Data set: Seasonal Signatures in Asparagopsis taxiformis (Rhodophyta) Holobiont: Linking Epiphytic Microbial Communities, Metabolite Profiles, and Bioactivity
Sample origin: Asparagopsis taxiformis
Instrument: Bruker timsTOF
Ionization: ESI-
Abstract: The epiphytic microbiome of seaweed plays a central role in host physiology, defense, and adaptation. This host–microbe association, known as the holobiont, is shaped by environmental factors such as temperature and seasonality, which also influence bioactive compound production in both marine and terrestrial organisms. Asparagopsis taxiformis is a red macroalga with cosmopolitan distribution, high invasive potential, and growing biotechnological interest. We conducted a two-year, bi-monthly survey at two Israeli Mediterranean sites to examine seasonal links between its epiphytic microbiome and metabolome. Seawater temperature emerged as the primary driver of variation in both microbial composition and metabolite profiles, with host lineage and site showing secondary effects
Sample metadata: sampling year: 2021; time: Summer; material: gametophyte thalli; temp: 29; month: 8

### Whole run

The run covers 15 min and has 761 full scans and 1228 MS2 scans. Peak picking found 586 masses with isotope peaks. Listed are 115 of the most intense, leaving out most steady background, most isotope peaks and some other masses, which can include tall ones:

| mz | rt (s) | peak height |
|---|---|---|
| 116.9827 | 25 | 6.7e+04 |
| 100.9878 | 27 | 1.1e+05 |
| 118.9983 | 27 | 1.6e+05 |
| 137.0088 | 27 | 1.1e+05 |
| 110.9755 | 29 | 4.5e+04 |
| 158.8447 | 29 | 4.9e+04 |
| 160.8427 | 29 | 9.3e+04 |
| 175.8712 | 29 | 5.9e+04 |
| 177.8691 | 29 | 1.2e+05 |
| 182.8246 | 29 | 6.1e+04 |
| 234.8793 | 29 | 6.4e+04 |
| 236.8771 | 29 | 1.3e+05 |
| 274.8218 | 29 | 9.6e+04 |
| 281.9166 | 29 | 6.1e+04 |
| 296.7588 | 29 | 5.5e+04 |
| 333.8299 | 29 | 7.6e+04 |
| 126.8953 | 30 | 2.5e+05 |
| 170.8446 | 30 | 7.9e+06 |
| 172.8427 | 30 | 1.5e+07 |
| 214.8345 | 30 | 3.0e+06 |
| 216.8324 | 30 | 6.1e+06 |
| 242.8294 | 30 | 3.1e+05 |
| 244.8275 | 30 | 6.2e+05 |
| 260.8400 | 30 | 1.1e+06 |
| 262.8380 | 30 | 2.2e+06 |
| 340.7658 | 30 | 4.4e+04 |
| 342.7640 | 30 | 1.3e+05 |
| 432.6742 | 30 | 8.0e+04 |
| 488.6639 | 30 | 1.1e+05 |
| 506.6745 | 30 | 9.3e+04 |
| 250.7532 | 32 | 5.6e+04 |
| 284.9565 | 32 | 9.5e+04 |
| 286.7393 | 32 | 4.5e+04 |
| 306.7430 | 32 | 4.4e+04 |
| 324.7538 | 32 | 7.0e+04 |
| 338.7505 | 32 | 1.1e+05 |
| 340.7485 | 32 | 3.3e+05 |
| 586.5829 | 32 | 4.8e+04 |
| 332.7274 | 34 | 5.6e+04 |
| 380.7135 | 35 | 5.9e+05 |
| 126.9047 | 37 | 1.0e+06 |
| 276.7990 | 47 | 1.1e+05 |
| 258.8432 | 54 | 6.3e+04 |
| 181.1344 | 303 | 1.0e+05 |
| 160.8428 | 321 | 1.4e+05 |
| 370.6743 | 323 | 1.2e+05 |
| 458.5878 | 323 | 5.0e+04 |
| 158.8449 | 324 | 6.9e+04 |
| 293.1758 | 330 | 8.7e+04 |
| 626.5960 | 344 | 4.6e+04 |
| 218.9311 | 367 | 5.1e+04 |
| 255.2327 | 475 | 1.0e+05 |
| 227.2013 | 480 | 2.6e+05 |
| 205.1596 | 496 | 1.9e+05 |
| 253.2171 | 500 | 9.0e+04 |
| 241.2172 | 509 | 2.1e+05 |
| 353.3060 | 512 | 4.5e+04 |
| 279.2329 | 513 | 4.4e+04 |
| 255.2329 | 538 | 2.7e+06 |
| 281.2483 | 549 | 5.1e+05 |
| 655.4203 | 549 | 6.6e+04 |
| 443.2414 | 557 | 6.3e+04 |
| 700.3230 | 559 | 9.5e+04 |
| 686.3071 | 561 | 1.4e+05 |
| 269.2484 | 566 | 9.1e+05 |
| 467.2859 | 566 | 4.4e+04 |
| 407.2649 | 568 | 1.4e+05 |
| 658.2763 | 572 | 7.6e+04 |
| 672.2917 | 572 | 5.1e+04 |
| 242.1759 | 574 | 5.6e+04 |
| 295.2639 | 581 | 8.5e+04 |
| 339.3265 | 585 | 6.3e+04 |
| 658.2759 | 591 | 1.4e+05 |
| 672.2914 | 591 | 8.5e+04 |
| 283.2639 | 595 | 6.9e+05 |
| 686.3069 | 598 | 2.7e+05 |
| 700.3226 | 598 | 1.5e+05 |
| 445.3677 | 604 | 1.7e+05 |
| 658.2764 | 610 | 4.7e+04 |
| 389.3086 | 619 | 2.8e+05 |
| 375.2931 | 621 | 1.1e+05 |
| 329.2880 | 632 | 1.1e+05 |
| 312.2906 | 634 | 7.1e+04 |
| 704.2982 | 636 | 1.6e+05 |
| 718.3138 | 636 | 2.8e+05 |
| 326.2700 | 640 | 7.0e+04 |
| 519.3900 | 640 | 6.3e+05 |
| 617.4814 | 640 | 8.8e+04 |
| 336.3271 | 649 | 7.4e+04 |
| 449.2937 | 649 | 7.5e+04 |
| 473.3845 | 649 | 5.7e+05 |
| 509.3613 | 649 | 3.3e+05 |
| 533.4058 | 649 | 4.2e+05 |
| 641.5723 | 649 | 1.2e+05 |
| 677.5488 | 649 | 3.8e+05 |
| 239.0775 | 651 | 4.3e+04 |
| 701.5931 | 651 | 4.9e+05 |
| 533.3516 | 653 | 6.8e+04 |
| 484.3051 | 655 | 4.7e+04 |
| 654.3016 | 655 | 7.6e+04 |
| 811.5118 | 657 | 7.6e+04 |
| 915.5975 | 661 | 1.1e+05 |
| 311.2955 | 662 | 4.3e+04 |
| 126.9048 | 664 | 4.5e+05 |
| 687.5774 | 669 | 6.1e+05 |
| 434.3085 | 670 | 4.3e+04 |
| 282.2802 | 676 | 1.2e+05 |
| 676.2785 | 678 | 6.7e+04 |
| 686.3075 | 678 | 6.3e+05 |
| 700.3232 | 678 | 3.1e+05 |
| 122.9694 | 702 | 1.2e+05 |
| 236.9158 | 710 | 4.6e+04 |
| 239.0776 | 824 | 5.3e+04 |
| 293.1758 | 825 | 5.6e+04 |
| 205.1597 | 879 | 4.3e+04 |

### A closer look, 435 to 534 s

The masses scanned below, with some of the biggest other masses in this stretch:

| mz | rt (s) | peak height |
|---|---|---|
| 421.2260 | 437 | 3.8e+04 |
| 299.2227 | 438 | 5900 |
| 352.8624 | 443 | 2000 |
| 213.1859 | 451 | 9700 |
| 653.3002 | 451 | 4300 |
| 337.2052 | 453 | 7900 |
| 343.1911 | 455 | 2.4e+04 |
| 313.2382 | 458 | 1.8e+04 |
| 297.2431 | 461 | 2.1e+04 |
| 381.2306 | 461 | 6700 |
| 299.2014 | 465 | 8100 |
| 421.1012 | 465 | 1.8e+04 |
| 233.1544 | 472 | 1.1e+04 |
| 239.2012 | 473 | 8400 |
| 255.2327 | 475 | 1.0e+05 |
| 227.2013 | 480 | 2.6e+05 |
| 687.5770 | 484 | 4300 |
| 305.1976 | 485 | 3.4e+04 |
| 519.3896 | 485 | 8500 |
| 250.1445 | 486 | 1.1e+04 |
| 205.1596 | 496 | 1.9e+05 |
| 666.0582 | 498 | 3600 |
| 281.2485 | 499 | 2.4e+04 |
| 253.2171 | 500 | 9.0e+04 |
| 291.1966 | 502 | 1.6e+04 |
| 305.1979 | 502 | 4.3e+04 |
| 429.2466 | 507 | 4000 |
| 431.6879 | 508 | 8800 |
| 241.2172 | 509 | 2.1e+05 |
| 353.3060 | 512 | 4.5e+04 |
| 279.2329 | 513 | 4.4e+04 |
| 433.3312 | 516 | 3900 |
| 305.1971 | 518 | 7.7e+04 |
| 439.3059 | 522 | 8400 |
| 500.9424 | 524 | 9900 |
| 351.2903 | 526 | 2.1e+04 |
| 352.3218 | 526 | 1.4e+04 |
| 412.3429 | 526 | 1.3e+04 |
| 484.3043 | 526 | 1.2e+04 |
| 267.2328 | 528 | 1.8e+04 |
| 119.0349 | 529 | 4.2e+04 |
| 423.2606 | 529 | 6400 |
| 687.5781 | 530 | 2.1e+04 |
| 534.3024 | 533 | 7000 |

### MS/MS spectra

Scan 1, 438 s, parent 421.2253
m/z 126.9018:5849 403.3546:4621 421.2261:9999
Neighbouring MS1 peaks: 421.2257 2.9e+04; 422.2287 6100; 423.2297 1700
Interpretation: Tentative composition C20H37O7S-. This scan alone may not settle the call. Much of the strong signal is not assigned to this ion.

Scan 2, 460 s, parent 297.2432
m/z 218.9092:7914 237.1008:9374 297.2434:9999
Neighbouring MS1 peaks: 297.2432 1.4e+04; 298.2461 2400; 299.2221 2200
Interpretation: The ion is C18H33O3-. This scan alone may not settle the call. Much of the strong signal is not assigned to this ion.

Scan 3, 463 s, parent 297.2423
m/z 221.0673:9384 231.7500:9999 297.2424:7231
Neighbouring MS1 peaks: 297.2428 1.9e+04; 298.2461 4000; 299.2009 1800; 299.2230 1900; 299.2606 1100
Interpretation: The ion is C18H33O3-. This scan alone may not settle the call. Much of the strong signal is not assigned to this ion.

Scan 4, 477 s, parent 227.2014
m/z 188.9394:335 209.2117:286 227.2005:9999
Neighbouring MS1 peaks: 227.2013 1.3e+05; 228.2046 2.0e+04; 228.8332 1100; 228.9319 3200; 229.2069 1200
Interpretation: The ion is C14H27O2-. This scan alone may not settle the call.

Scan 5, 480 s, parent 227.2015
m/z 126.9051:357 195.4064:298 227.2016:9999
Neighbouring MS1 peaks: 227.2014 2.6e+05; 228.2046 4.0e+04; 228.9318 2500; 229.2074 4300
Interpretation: The ion is C14H27O2-. This scan alone may not settle the call.

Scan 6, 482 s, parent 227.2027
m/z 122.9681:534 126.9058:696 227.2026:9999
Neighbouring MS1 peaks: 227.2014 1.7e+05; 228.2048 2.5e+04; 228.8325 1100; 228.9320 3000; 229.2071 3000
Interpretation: Tentative composition C14H27O2-.

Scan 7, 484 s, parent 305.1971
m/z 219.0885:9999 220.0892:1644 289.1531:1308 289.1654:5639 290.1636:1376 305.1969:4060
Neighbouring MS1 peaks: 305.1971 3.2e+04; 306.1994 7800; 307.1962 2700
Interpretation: Tentative composition C15H29O6-. This scan alone may not settle the call.

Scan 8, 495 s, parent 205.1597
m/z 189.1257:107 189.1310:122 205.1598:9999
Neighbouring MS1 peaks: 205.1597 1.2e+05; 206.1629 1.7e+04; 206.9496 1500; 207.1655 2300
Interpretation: The ion is C14H21O-. This scan alone may not settle the call.

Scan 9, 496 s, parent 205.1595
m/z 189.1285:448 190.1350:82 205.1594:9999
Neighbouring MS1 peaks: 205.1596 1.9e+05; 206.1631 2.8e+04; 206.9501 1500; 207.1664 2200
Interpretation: Tentatively 2,4-di-tert-Butylphenol, CC(C)(C)c1ccc(O)c(C(C)(C)C)c1 (C14H22O, [M-H]-). Confidence 0.54. Likely class: Benzene and substituted derivatives.
Structure candidates for C14H22O [M-H]-, most likely first:
- 2,4-di-tert-Butylphenol, CC(C)(C)c1ccc(O)c(C(C)(C)C)c1 54%
- 2,6-Di-tert-butylphenol, CC(C)(C)c1cccc(C(C)(C)C)c1O 9%
- 2,5-Di-tert-butylphenol, CC(C)(C)c1ccc(C(C)(C)C)c(O)c1 6%
- other 31%
Peak assignments:
- 189.1285 = C13H17O-
- 205.1594 = C14H21O- (precursor)

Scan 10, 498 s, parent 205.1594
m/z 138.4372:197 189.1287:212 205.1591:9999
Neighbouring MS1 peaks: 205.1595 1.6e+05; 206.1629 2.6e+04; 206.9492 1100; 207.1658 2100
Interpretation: Ion C14H21O-, likely [M-H]- of C14H22O; structure open. Confidence 0.93. Likely class: Benzene and substituted derivatives. This scan alone may not settle the call.
Structure candidates for C14H22O [M-H]-, most likely first:
- 2,4-di-tert-Butylphenol, CC(C)(C)c1ccc(O)c(C(C)(C)C)c1 30%
- 2,6-Di-tert-butylphenol, CC(C)(C)c1cccc(C(C)(C)C)c1O 17%
- 2,5-Di-tert-butylphenol, CC(C)(C)c1ccc(C(C)(C)C)c(O)c1 15%
- 3,5-Di-tert-butylphenol, CC(C)(C)c1cc(O)cc(C(C)(C)C)c1 7%
- 3,4-ditert-butylphenol, CC(C)(C)c1ccc(O)cc1C(C)(C)C 3%
- other 28%
Peak assignments:
- 189.1287 = C13H17O-
- 205.1591 = C14H21O- (precursor)

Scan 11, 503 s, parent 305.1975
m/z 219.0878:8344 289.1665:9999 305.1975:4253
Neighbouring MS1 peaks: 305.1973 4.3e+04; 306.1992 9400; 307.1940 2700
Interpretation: Tentative composition C15H29O6-. This scan alone may not settle the call. Confidence 0.79.
Peak assignments:
- 219.0878 = C9H15O6-
- 289.1665 = C14H25O6-
- 305.1975 = C15H29O6- (precursor)

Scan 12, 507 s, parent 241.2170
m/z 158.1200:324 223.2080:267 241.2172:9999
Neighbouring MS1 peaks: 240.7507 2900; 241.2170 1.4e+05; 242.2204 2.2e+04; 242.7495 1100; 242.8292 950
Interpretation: The ion is C15H29O2-. This scan alone may not settle the call.

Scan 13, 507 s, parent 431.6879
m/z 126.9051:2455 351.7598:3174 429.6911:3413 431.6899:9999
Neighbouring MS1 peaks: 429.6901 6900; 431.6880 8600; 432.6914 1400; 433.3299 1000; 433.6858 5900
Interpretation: Reads as inorganic or metal-containing ion. This scan alone may not settle the call. Confidence 0.78.

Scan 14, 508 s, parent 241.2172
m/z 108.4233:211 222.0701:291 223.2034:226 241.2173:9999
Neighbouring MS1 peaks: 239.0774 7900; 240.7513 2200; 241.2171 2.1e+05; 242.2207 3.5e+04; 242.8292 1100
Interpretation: Tentative composition C15H29O2-. This scan alone may not settle the call.

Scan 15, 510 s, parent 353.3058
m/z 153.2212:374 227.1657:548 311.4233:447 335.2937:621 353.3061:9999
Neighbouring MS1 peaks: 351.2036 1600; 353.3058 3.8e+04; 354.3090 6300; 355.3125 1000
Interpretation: The ion is C22H41O3-. This scan alone may not settle the call.

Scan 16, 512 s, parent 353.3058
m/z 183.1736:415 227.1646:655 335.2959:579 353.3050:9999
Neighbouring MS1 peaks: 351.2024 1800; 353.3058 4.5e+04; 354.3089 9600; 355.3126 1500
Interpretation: Ion C22H41O3-, likely [M-H]- of C22H42O3; structure open. Confidence 0.97. Likely class: Fatty Acyls.
Peak assignments:
- 227.1646 = C13H23O3-
- 335.2959 = C22H39O2-
- 353.3050 = C22H41O3- (precursor)

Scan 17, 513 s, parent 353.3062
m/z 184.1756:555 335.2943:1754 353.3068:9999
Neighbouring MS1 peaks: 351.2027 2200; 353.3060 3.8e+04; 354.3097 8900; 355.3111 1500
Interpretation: The ion is C22H41O3-. This scan alone may not settle the call.

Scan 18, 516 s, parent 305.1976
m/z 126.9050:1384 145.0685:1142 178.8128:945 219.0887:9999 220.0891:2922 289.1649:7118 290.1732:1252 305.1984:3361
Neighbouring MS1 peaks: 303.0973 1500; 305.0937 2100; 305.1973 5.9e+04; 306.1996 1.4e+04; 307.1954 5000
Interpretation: Tentative composition C15H29O6-. This scan alone may not settle the call.

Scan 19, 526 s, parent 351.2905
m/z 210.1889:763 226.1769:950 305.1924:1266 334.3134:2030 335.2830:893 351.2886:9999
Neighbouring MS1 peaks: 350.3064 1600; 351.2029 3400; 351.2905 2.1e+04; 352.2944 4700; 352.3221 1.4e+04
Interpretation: Tentative composition C22H39O3-. This scan alone may not settle the call.

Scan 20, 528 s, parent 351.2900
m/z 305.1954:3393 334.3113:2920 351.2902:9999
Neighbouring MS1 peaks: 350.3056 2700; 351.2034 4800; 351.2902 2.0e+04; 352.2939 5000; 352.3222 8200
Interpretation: Tentative composition C22H39O3-. This scan alone may not settle the call.

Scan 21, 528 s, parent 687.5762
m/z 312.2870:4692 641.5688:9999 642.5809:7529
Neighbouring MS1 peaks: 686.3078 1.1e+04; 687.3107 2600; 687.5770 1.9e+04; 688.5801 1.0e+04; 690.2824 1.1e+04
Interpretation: Tentative composition C40H79O8-. This scan alone may not settle the call.

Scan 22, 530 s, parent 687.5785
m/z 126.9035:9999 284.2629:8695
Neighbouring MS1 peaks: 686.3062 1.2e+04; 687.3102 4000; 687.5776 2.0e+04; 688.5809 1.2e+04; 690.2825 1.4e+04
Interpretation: Tentative composition C40H79O8-. This scan alone may not settle the call. Much of the strong signal is not assigned to this ion.

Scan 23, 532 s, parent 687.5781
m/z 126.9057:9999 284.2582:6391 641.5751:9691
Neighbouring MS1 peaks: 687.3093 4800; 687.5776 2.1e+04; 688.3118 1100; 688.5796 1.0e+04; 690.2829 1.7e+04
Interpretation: Tentative composition C40H79O8-. This scan alone may not settle the call. Much of the strong signal is not assigned to this ion.

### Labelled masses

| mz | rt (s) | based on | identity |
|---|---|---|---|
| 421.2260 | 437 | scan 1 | tentatively C20H37O7S- (the spectrum may be mixed) |
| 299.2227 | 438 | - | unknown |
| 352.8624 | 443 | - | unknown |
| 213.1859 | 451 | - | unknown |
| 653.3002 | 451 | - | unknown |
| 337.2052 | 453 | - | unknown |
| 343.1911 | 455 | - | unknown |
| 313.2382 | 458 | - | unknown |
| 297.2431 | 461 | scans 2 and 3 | probably C18H33O3- (the spectrum may be mixed) |
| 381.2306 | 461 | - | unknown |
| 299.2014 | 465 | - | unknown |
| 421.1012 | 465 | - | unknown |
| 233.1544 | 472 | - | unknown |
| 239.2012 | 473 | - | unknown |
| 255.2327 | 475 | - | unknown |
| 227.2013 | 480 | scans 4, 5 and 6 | probably C14H27O2- |
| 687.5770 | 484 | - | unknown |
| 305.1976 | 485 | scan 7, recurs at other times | tentatively C15H29O6- (perhaps background, or a peak's tail) |
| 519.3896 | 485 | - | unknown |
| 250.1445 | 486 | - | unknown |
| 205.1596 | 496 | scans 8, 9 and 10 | tentatively 2,4-di-tert-Butylphenol, C14H22O [M-H]-, usually a lab contaminant |
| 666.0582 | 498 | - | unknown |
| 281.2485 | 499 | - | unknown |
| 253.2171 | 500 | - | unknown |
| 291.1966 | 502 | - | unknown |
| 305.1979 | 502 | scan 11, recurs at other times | tentatively C15H29O6- (perhaps background, or a peak's tail) |
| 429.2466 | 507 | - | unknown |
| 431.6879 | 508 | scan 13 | probably an inorganic or metal-containing ion |
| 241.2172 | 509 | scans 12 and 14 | probably C15H29O2- |
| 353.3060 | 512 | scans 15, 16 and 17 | probably C22H42O3 [M-H]- |
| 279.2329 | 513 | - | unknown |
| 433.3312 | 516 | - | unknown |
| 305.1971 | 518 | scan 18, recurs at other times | tentatively C15H29O6- (perhaps background, or a peak's tail) |
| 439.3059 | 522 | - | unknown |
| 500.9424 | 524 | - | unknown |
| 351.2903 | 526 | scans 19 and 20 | tentatively C22H39O3- |
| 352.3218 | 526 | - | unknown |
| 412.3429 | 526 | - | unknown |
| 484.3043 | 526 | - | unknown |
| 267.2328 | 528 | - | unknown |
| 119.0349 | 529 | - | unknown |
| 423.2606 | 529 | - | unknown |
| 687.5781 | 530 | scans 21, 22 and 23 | tentatively C40H79O8- |
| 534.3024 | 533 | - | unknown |